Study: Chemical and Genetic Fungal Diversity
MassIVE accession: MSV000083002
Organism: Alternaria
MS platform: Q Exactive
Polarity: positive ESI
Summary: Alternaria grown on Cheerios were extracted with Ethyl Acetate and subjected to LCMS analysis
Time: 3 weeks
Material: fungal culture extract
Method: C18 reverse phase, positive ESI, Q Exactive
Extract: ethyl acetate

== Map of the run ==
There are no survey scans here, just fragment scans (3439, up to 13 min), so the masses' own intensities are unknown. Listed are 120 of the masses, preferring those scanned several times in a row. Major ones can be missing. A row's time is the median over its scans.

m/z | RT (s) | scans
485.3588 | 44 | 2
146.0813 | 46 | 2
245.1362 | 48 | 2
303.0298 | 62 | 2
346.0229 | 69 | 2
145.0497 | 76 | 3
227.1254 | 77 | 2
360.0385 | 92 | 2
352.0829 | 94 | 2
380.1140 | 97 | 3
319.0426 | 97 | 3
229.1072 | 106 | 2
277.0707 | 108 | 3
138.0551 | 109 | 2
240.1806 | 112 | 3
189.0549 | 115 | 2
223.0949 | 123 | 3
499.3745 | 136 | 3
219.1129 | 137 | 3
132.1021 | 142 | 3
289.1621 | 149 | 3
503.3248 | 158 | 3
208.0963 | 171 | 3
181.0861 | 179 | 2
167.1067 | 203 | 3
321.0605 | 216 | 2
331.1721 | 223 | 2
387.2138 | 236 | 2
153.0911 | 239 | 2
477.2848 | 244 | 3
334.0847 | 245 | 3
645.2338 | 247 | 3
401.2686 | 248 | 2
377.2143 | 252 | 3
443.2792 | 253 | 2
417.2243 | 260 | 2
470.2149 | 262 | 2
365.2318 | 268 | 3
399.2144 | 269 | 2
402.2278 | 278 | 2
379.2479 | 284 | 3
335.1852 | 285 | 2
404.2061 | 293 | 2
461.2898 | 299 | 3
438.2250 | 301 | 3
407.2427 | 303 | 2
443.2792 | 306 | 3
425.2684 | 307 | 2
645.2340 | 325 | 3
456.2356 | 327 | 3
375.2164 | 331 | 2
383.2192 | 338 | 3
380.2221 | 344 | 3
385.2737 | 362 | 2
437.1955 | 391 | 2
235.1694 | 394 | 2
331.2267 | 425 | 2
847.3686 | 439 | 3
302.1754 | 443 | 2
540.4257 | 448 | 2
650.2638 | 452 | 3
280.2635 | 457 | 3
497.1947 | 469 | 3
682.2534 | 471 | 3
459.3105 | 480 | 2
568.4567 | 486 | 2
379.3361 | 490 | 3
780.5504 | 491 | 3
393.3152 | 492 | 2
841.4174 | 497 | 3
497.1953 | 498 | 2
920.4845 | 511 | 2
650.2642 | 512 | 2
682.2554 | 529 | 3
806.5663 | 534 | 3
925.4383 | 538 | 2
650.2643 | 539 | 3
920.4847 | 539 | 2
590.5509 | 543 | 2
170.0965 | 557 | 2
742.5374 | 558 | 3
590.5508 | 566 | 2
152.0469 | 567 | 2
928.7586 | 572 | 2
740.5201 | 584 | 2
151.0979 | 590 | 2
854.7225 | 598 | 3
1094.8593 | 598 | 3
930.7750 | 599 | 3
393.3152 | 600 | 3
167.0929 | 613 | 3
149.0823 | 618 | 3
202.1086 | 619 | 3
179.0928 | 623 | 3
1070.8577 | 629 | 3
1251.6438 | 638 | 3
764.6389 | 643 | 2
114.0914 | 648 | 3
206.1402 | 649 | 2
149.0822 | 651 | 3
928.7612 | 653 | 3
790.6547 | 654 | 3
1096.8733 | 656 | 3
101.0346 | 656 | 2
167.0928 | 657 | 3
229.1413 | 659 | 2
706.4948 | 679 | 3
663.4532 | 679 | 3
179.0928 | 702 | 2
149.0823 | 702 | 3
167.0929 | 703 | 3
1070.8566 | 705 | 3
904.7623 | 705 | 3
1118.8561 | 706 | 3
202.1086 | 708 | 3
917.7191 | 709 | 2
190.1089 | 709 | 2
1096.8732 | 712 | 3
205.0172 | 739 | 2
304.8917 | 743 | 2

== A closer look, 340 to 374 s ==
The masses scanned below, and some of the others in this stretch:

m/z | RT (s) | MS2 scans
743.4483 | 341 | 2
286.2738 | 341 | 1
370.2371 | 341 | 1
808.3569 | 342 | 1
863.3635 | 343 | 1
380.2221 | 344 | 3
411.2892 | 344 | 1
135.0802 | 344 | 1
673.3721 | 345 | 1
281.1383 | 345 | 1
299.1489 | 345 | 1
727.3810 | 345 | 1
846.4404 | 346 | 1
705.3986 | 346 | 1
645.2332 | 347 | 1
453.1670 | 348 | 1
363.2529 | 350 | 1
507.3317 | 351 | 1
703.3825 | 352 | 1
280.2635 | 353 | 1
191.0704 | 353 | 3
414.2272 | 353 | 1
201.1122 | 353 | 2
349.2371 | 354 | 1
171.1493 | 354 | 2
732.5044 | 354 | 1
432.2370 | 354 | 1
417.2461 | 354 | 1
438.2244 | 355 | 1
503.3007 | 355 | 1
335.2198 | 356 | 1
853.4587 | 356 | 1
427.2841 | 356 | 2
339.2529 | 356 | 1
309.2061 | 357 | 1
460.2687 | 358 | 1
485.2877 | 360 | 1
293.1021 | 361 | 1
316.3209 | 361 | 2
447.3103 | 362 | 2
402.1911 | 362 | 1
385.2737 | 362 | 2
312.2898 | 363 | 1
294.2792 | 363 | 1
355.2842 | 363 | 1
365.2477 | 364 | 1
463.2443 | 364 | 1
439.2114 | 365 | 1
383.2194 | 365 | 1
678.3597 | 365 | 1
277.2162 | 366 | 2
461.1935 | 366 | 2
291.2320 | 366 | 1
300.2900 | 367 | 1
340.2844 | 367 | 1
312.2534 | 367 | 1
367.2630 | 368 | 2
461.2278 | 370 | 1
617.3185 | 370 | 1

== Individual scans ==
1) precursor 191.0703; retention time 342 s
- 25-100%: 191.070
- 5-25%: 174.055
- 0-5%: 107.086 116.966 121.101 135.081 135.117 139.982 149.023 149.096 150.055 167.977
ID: Reads as calcium adduct ion (CaC5H15N2O3+).

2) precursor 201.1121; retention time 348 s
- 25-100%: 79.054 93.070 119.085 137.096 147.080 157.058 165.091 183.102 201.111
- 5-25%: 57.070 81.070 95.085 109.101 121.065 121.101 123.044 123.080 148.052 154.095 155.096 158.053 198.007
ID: Ion C10H17O4+, likely [M+H]+ of C10H16O4; structure open.
Fragment ions:
- m/z 201.111 precursor
- m/z 183.102 C10H15O3+ (loss of H2O)
- m/z 165.091 C10H13O2+ (loss of 2 H2O)
- m/z 147.080 C10H11O+ (loss of 3 H2O)
- m/z 137.096 C9H13O+ (loss of CH2O2 + H2O)
- m/z 123.080 C8H11O+ (loss of C2H6O3)
- m/z 123.044 C7H7O2+
- m/z 121.101 C9H13+ (loss of CH4O4)
- m/z 121.065 C8H9O+
- m/z 119.085 C9H11+
- m/z 109.101 C8H13+ (loss of C2H4O4)
- m/z 95.085 C7H11+
- m/z 93.070 C7H9+
- m/z 81.070 C6H9+
- m/z 79.054 C6H7+
- m/z 57.070 C4H9+

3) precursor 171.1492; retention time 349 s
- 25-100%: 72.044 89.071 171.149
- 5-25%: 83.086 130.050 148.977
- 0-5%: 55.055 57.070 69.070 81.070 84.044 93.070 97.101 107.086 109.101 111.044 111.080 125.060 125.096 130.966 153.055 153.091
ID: Tentatively 3-Cyclohexyl-1,1-dimethylurea, CN(C)C(=O)NC1CCCCC1 (C9H18N2O, [M+H]+).
Fragment ions:
- m/z 171.149 precursor
- m/z 109.101 C8H13+ (loss of CH6N2O)
- m/z 107.086 C8H11+
- m/z 97.101 C7H13+ (loss of C2H6N2O)
- m/z 89.071 C3H9N2O+ (loss of C6H10)
- m/z 84.044 C4H6NO+ (loss of C5H13N)
- m/z 83.086 C6H11+ (loss of C3H8N2O)
- m/z 72.044 C3H6NO+ (loss of C6H13N)
- m/z 69.070 C5H9+
- m/z 57.070 C4H9+
- m/z 55.055 C4H7+
Structure candidates for C9H18N2O [M+H]+, most likely first:
- 0.62 3-Cyclohexyl-1,1-dimethylurea, CN(C)C(=O)NC1CCCCC1
- 0.38 not listed

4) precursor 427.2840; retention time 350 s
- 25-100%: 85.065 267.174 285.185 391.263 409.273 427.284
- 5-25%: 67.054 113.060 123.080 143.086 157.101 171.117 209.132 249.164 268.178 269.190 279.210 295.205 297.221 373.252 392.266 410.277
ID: The ion is C27H39O4+. Class: Steroids and steroid derivatives.
Fragment ions:
- m/z 427.284 precursor
- m/z 409.273 C27H37O3+ (loss of H2O)
- m/z 391.263 C27H35O2+ (loss of 2 H2O)
- m/z 373.252 C27H33O+ (loss of 3 H2O)
- m/z 297.221 C21H29O+
- m/z 295.205 C21H27O+
- m/z 285.185 C19H25O2+
- m/z 279.210 C21H27+
- m/z 269.190 C19H25O+
- m/z 267.174 C19H23O+
- m/z 249.164 C19H21+
- m/z 209.132 C16H17+
- m/z 171.117 C13H15+
- m/z 157.101 C12H13+
- m/z 143.086 C11H11+
- m/z 123.080 C8H11O+
- m/z 113.060 C6H9O2+
- m/z 85.065 C5H9O+
- m/z 67.054 C5H7+

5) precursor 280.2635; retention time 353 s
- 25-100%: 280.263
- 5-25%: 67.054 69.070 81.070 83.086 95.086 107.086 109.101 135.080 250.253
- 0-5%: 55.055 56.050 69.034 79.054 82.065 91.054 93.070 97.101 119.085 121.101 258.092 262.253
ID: A weak lead: SPB 18:2;O2, C18H35NO2, [M+H-H2O]+.
Fragment ions:
- m/z 280.263 precursor
- m/z 262.253 C18H32N+ (loss of H2O)
- m/z 250.253 C17H32N+ (loss of CH2O)
- m/z 135.080 C9H11O+
- m/z 121.101 C9H13+
- m/z 119.085 C9H11+
- m/z 109.101 C8H13+
- m/z 107.086 C8H11+
- m/z 97.101 C7H13+
- m/z 95.086 C7H11+
- m/z 93.070 C7H9+
- m/z 91.054 C7H7+
- m/z 83.086 C6H11+
- m/z 82.065 C5H8N+
- m/z 81.070 C6H9+
- m/z 79.054 C6H7+
- m/z 69.070 C5H9+
- m/z 69.034 C4H5O+
- m/z 67.054 C5H7+
- m/z 56.050 C3H6N+
- m/z 55.055 C4H7+

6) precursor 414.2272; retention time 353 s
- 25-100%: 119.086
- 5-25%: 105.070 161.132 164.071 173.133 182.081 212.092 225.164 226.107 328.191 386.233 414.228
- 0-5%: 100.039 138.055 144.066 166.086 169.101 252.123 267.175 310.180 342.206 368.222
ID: The ion is C24H32NO5+.
Fragment ions:
- m/z 414.228 precursor
- m/z 386.233 C23H32NO4+ (loss of CO)
- m/z 368.222 C23H30NO3+ (loss of CH2O2)
- m/z 328.191 C20H26NO3+ (loss of C4H6O2)
- m/z 226.107 C11H16NO4+
- m/z 225.164 C17H21+
- m/z 212.092 C10H14NO4+
- m/z 182.081 C9H12NO3+
- m/z 173.133 C13H17+
- m/z 164.071 C9H10NO2+
- m/z 161.132 C12H17+
- m/z 144.066 C6H10NO3+
- m/z 119.086 C9H11+
- m/z 105.070 C8H9+
- m/z 100.039 C4H6NO2+

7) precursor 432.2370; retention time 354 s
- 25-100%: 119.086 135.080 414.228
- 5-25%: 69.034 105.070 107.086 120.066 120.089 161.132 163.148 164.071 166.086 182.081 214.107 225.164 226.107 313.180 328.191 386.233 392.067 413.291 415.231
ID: Ion C24H34NO6+, likely [M+H]+ of C24H33NO6; structure open. A better scan would help confirm this.
Fragment ions:
- m/z 414.228 C24H32NO5+ (loss of H2O)
- m/z 386.233 C23H32NO4+ (loss of CH2O2)
- m/z 328.191 C20H26NO3+
- m/z 313.180 C20H25O3+
- m/z 226.107 C11H16NO4+
- m/z 225.164 C17H21+
- m/z 214.107 C10H16NO4+
- m/z 182.081 C9H12NO3+
- m/z 166.086 C9H12NO2+
- m/z 164.071 C9H10NO2+
- m/z 163.148 C12H19+
- m/z 161.132 C12H17+
- m/z 135.080 C9H11O+
- m/z 120.066 C4H10NO3+
- m/z 119.086 C9H11+
- m/z 107.086 C8H11+
- m/z 105.070 C8H9+
- m/z 69.034 C4H5O+

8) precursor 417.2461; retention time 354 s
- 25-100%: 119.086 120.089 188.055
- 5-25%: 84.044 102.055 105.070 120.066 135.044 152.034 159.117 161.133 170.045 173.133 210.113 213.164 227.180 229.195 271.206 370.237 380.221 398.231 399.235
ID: Tentative composition C24H34NO5+. What was isolated is the M+1 isotope of that ion.

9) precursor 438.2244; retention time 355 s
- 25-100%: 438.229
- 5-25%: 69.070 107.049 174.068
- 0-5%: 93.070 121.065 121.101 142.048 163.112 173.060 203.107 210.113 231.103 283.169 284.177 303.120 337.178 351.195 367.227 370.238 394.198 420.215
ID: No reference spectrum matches. Formula: undetermined. By mass alone: 163.112 C11H15O+, 121.101 C9H13+, 121.065 C8H9O+, 107.049 C7H7O+, 93.070 C7H9+, 69.070 C5H9+.

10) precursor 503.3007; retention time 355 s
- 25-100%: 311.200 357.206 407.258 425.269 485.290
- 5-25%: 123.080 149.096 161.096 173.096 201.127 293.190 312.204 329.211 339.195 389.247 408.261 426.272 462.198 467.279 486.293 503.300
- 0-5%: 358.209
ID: The ion is C29H43O7+.
Fragment ions:
- m/z 503.300 precursor
- m/z 485.290 C29H41O6+ (loss of H2O)
- m/z 467.279 C29H39O5+ (loss of 2 H2O)
- m/z 425.269 C27H37O4+ (loss of C2H6O3)
- m/z 407.258 C27H35O3+
- m/z 389.247 C27H33O2+
- m/z 357.206 C22H29O4+
- m/z 339.195 C22H27O3+
- m/z 329.211 C21H29O3+
- m/z 311.200 C21H27O2+
- m/z 293.190 C21H25O+
- m/z 201.127 C14H17O+
- m/z 173.096 C12H13O+
- m/z 161.096 C11H13O+
- m/z 149.096 C10H13O+
- m/z 123.080 C8H11O+

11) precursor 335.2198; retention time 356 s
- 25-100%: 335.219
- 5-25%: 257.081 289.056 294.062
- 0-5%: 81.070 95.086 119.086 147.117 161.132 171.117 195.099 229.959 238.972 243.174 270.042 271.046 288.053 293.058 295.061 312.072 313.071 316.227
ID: The ion is C18H32NaO4+. A better scan would help confirm this.

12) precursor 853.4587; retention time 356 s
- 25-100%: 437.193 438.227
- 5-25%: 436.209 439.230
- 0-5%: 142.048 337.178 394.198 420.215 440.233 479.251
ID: Tentative composition C48H66N2NaO10+. This ion alone may not settle the call.
Fragment ions:
- m/z 438.227 C26H32NO5+
- m/z 436.209 C24H31NNaO5+

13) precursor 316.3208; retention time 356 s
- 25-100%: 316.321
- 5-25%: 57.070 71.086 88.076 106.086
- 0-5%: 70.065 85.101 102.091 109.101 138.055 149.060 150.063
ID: The ion is C19H42NO2+.
Fragment ions:
- m/z 316.321 precursor
- m/z 85.101 C6H13+
- m/z 71.086 C5H11+
- m/z 57.070 C4H9+

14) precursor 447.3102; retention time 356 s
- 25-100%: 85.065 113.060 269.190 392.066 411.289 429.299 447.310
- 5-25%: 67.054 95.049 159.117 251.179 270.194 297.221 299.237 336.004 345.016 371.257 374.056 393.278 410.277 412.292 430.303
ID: The ion is C27H43O5+. Class: Steroids and steroid derivatives.
Fragment ions:
- m/z 447.310 precursor
- m/z 429.299 C27H41O4+ (loss of H2O)
- m/z 411.289 C27H39O3+ (loss of 2 H2O)
- m/z 393.278 C27H37O2+ (loss of 3 H2O)
- m/z 371.257 C24H35O3+ (loss of C3H8O2)
- m/z 299.237 C21H31O+
- m/z 297.221 C21H29O+
- m/z 269.190 C19H25O+
- m/z 159.117 C12H15+
- m/z 113.060 C6H9O2+
- m/z 95.049 C6H7O+
- m/z 85.065 C5H9O+
- m/z 67.054 C5H7+

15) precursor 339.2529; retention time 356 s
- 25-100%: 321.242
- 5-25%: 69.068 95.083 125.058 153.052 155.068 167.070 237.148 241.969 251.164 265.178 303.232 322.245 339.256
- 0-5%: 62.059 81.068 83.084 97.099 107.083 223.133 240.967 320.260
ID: Ion C20H35O4+, likely [M+H]+ of C20H34O4; structure open.
Fragment ions:
- m/z 339.256 precursor
- m/z 321.242 C20H33O3+ (loss of H2O)
- m/z 303.232 C20H31O2+ (loss of 2 H2O)
- m/z 251.164 C15H23O3+ (loss of C5H12O)
- m/z 237.148 C14H21O3+
- m/z 223.133 C13H19O3+
- m/z 167.070 C9H11O3+

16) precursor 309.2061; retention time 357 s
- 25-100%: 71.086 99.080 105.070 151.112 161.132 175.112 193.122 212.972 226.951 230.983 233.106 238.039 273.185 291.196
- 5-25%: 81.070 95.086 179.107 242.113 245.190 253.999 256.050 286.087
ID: The ion is C18H29O4+.
Fragment ions:
- m/z 291.196 C18H27O3+ (loss of H2O)
- m/z 273.185 C18H25O2+ (loss of 2 H2O)
- m/z 245.190 C17H25O+ (loss of CH2O2 + H2O)
- m/z 193.122 C12H17O2+
- m/z 179.107 C11H15O2+
- m/z 175.112 C12H15O+
- m/z 161.132 C12H17+
- m/z 151.112 C10H15O+
- m/z 105.070 C8H9+
- m/z 99.080 C6H11O+
- m/z 95.086 C7H11+
- m/z 81.070 C6H9+
- m/z 71.086 C5H11+

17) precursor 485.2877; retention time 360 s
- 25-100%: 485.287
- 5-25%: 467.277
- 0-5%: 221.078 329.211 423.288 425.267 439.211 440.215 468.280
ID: Ion C27H42NaO6+, likely [M+Na]+ of C27H42O6; structure open.
Fragment ions:
- m/z 485.287 precursor
- m/z 467.277 C27H40NaO5+ (loss of H2O)
- m/z 425.267 C25H38NaO4+ (loss of C2H4O2)
- m/z 329.211 C21H29O3+
- m/z 221.078 C10H14NaO4+
Structure candidates for C27H42O6 [M+Na]+, most likely first:
- 0.15 3-dehydroecdysone, CC(C(O)CCC(C)(C)O)C1CCC2(O)C3=CC(=O)C4CC(=O)C(O)CC4(C)C3CCC12C
- 0.07 Podecdysone B, CC(C)(O)CCC(O)C(C)(O)C1CC=C2C3=C(CCC21C)C1(C)CC(O)C(O)CC1C(=O)C3
- 0.06 shidasterone, CC1(C)CCC(C(C)(O)C2CCC3(O)C4=CC(=O)C5CC(O)C(O)CC5(C)C4CCC23C)O1
- 0.72 not listed

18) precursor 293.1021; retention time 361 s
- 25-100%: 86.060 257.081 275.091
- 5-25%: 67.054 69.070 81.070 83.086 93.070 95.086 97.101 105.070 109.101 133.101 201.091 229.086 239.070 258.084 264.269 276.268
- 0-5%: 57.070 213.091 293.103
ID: Ion C15H17O6+, likely [M+H]+ of C15H16O6; structure open.
Fragment ions:
- m/z 293.103 precursor
- m/z 275.091 C15H15O5+ (loss of H2O)
- m/z 257.081 C15H13O4+ (loss of 2 H2O)
- m/z 239.070 C15H11O3+ (loss of 3 H2O)
- m/z 229.086 C14H13O3+ (loss of CH2O2 + H2O)
- m/z 213.091 C14H13O2+ (loss of CH4O4)
- m/z 201.091 C13H13O2+ (loss of C2H4O4)
- m/z 133.101 C10H13+
- m/z 109.101 C8H13+
- m/z 105.070 C8H9+
- m/z 97.101 C7H13+
- m/z 95.086 C7H11+
- m/z 93.070 C7H9+
- m/z 83.086 C6H11+
- m/z 81.070 C6H9+
- m/z 69.070 C5H9+
- m/z 67.054 C5H7+
- m/z 57.070 C4H9+

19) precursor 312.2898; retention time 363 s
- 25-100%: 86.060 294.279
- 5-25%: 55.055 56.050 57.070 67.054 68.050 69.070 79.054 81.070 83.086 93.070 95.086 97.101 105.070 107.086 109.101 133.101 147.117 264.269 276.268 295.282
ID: A weak lead: SPB 19:2;O2, C19H37NO2, [M+H]+.
Fragment ions:
- m/z 294.279 C19H36NO+ (loss of H2O)
- m/z 276.268 C19H34N+ (loss of 2 H2O)
- m/z 264.269 C18H34N+ (loss of CH4O2)
- m/z 147.117 C11H15+
- m/z 133.101 C10H13+
- m/z 109.101 C8H13+
- m/z 107.086 C8H11+
- m/z 105.070 C8H9+
- m/z 97.101 C7H13+
- m/z 95.086 C7H11+
- m/z 93.070 C7H9+
- m/z 86.060 C4H8NO+
- m/z 83.086 C6H11+
- m/z 81.070 C6H9+
- m/z 79.054 C6H7+
- m/z 69.070 C5H9+
- m/z 68.050 C4H6N+
- m/z 67.054 C5H7+
- m/z 57.070 C4H9+
- m/z 56.050 C3H6N+
- m/z 55.055 C4H7+

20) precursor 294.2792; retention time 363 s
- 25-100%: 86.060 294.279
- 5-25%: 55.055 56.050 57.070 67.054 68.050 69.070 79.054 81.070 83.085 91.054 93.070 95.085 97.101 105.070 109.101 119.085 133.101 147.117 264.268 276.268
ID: Appears at about the same time as scan 19, and the two masses fit one molecule, C19H37NO2, as [M+H]+ there and [M+H-H2O]+ here. So this ion is probably C19H36NO+.
Fragment ions:
- m/z 294.279 precursor
- m/z 276.268 C19H34N+ (loss of H2O)
- m/z 264.268 C18H34N+ (loss of CH2O)
- m/z 147.117 C11H15+
- m/z 133.101 C10H13+
- m/z 119.085 C9H11+
- m/z 109.101 C8H13+
- m/z 105.070 C8H9+
- m/z 97.101 C7H13+
- m/z 95.085 C7H11+
- m/z 93.070 C7H9+
- m/z 91.054 C7H7+
- m/z 86.060 C4H8NO+
- m/z 83.085 C6H11+
- m/z 81.070 C6H9+
- m/z 79.054 C6H7+
- m/z 69.070 C5H9+
- m/z 68.050 C4H6N+
- m/z 67.054 C5H7+
- m/z 57.070 C4H9+
- m/z 56.050 C3H6N+
- m/z 55.055 C4H7+

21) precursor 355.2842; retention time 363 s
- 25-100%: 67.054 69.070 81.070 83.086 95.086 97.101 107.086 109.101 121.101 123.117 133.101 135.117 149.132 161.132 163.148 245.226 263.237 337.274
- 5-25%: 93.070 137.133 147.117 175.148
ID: The ion is C21H39O4+.
Fragment ions:
- m/z 337.274 C21H37O3+ (loss of H2O)
- m/z 263.237 C18H31O+ (loss of C3H8O3)
- m/z 245.226 C18H29+
- m/z 175.148 C13H19+
- m/z 163.148 C12H19+
- m/z 161.132 C12H17+
- m/z 149.132 C11H17+
- m/z 147.117 C11H15+
- m/z 137.133 C10H17+
- m/z 135.117 C10H15+
- m/z 133.101 C10H13+
- m/z 123.117 C9H15+
- m/z 121.101 C9H13+
- m/z 109.101 C8H13+
- m/z 107.086 C8H11+
- m/z 97.101 C7H13+
- m/z 95.086 C7H11+
- m/z 93.070 C7H9+
- m/z 83.086 C6H11+
- m/z 81.070 C6H9+
- m/z 69.070 C5H9+
- m/z 67.054 C5H7+

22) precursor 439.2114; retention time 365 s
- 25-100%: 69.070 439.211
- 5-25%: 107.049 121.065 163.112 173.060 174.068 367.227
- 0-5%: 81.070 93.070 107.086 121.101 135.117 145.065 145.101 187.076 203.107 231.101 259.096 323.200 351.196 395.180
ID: Ion C26H31O6+, likely [M+H]+ of C26H30O6; structure open.
Fragment ions:
- m/z 439.211 precursor
- m/z 367.227 C24H31O3+ (loss of C2O3)
- m/z 351.196 C23H27O3+ (loss of C3H4O3)
- m/z 323.200 C22H27O2+
- m/z 259.096 C15H15O4+
- m/z 231.101 C14H15O3+
- m/z 203.107 C13H15O2+
- m/z 187.076 C12H11O2+
- m/z 174.068 C11H10O2+•
- m/z 173.060 C11H9O2+
- m/z 163.112 C11H15O+
- m/z 145.101 C11H13+
- m/z 145.065 C10H9O+
- m/z 135.117 C10H15+
- m/z 121.101 C9H13+
- m/z 121.065 C8H9O+
- m/z 107.086 C8H11+
- m/z 107.049 C7H7O+
- m/z 93.070 C7H9+
- m/z 81.070 C6H9+
- m/z 69.070 C5H9+
Structure candidates for C26H30O6 [M+H]+, most likely first:
- 0.10 CCC(C)C=CC=CC=CC(=O)C=C(O)C1=C2CC3=C(COC(C)C3)C(=O)C2(C)OC1=O (in silico)
- 0.90 not listed

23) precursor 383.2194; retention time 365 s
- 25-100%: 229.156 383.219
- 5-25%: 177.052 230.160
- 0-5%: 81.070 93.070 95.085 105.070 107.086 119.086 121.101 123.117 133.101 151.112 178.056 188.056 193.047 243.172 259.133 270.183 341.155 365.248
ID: Ion C22H32NaO4+, likely [M+Na]+ of C22H32O4; structure open. Class: Prenol lipids.
Fragment ions:
- m/z 383.219 precursor
- m/z 229.156 C14H22NaO+
- m/z 177.052 C8H10NaO3+
- m/z 151.112 C10H15O+
- m/z 133.101 C10H13+

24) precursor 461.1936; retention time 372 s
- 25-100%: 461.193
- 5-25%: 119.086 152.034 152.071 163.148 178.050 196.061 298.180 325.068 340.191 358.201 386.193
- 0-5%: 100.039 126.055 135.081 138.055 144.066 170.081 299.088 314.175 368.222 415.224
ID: Elutes with scan 22, and the two masses fit one molecule, C26H30O6, as [M+H]+ there and [M+Na]+ here. That would make the ion C26H30NaO6+.

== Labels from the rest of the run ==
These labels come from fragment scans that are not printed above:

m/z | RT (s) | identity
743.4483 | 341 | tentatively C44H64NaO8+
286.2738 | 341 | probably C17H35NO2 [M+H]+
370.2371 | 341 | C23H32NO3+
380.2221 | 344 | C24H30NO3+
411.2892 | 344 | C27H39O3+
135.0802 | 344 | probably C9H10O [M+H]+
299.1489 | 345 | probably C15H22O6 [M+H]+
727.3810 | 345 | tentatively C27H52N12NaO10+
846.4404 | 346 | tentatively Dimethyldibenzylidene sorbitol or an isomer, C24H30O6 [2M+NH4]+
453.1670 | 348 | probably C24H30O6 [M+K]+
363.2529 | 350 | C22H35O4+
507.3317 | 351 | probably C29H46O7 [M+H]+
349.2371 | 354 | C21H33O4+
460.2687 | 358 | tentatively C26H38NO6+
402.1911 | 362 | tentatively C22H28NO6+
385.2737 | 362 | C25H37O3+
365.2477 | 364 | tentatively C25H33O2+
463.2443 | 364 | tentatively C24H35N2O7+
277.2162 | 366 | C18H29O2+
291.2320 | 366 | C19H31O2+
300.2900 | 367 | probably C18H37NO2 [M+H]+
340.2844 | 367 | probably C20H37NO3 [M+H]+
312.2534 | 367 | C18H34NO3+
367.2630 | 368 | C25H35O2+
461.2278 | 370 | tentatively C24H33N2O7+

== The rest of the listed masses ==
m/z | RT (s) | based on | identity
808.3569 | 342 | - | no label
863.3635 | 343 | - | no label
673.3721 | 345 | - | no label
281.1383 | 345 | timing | probably [M+H-H2O]+ of the molecule that gives 299.1489 (C15H22O6)
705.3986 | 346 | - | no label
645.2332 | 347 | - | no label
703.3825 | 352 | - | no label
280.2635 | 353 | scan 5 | tentatively SPB 18:2;O2, C18H35NO2 [M+H-H2O]+
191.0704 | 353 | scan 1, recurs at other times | probably a calcium adduct ion (perhaps background, or a peak's tail)
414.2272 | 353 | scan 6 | C24H32NO5+
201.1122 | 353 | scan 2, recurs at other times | probably C10H16O4 [M+H]+ (perhaps background, or a peak's tail)
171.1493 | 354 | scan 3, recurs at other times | tentatively 3-Cyclohexyl-1,1-dimethylurea, C9H18N2O [M+H]+ (perhaps background, or a peak's tail)
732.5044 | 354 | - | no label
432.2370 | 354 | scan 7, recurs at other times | probably C24H33NO6 [M+H]+ (perhaps background, or a peak's tail)
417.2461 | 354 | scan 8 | perhaps an isotope peak of C24H34NO5+
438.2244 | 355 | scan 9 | no label
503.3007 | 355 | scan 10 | C29H43O7+
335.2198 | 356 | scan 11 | probably C18H32NaO4+
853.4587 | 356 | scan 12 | tentatively C48H66N2NaO10+
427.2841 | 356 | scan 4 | C27H39O4+
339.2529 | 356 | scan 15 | probably C20H34O4 [M+H]+
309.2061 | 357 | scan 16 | C18H29O4+
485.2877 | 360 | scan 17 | probably C27H42O6 [M+Na]+
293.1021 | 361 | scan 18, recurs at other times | probably C15H16O6 [M+H]+ (perhaps background, or a peak's tail)
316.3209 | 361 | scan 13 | C19H42NO2+
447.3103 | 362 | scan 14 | C27H43O5+
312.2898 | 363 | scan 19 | tentatively SPB 19:2;O2, C19H37NO2 [M+H]+
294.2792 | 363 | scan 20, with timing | probably [M+H-H2O]+ of the molecule that gives 312.2898 (tentatively SPB 19:2;O2)
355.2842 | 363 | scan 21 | C21H39O4+
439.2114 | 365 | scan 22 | probably C26H30O6 [M+H]+
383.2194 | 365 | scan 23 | probably C22H32O4 [M+Na]+
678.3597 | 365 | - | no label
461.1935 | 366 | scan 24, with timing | probably [M+Na]+ of the molecule that gives 439.2114 (C26H30O6)
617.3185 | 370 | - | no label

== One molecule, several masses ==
- At 345 s, 2 masses probably come from one molecule, C15H22O6: 299.1489 [M+H]+ and 281.1383 [M+H-H2O]+.
- At 363 s, 2 masses probably come from one molecule, tentatively SPB 19:2;O2 (C19H37NO2): 312.2898 [M+H]+ and 294.2792 [M+H-H2O]+.
- At 365 s, 2 masses probably come from one molecule, C26H30O6: 439.2114 [M+H]+ and 461.1935 [M+Na]+.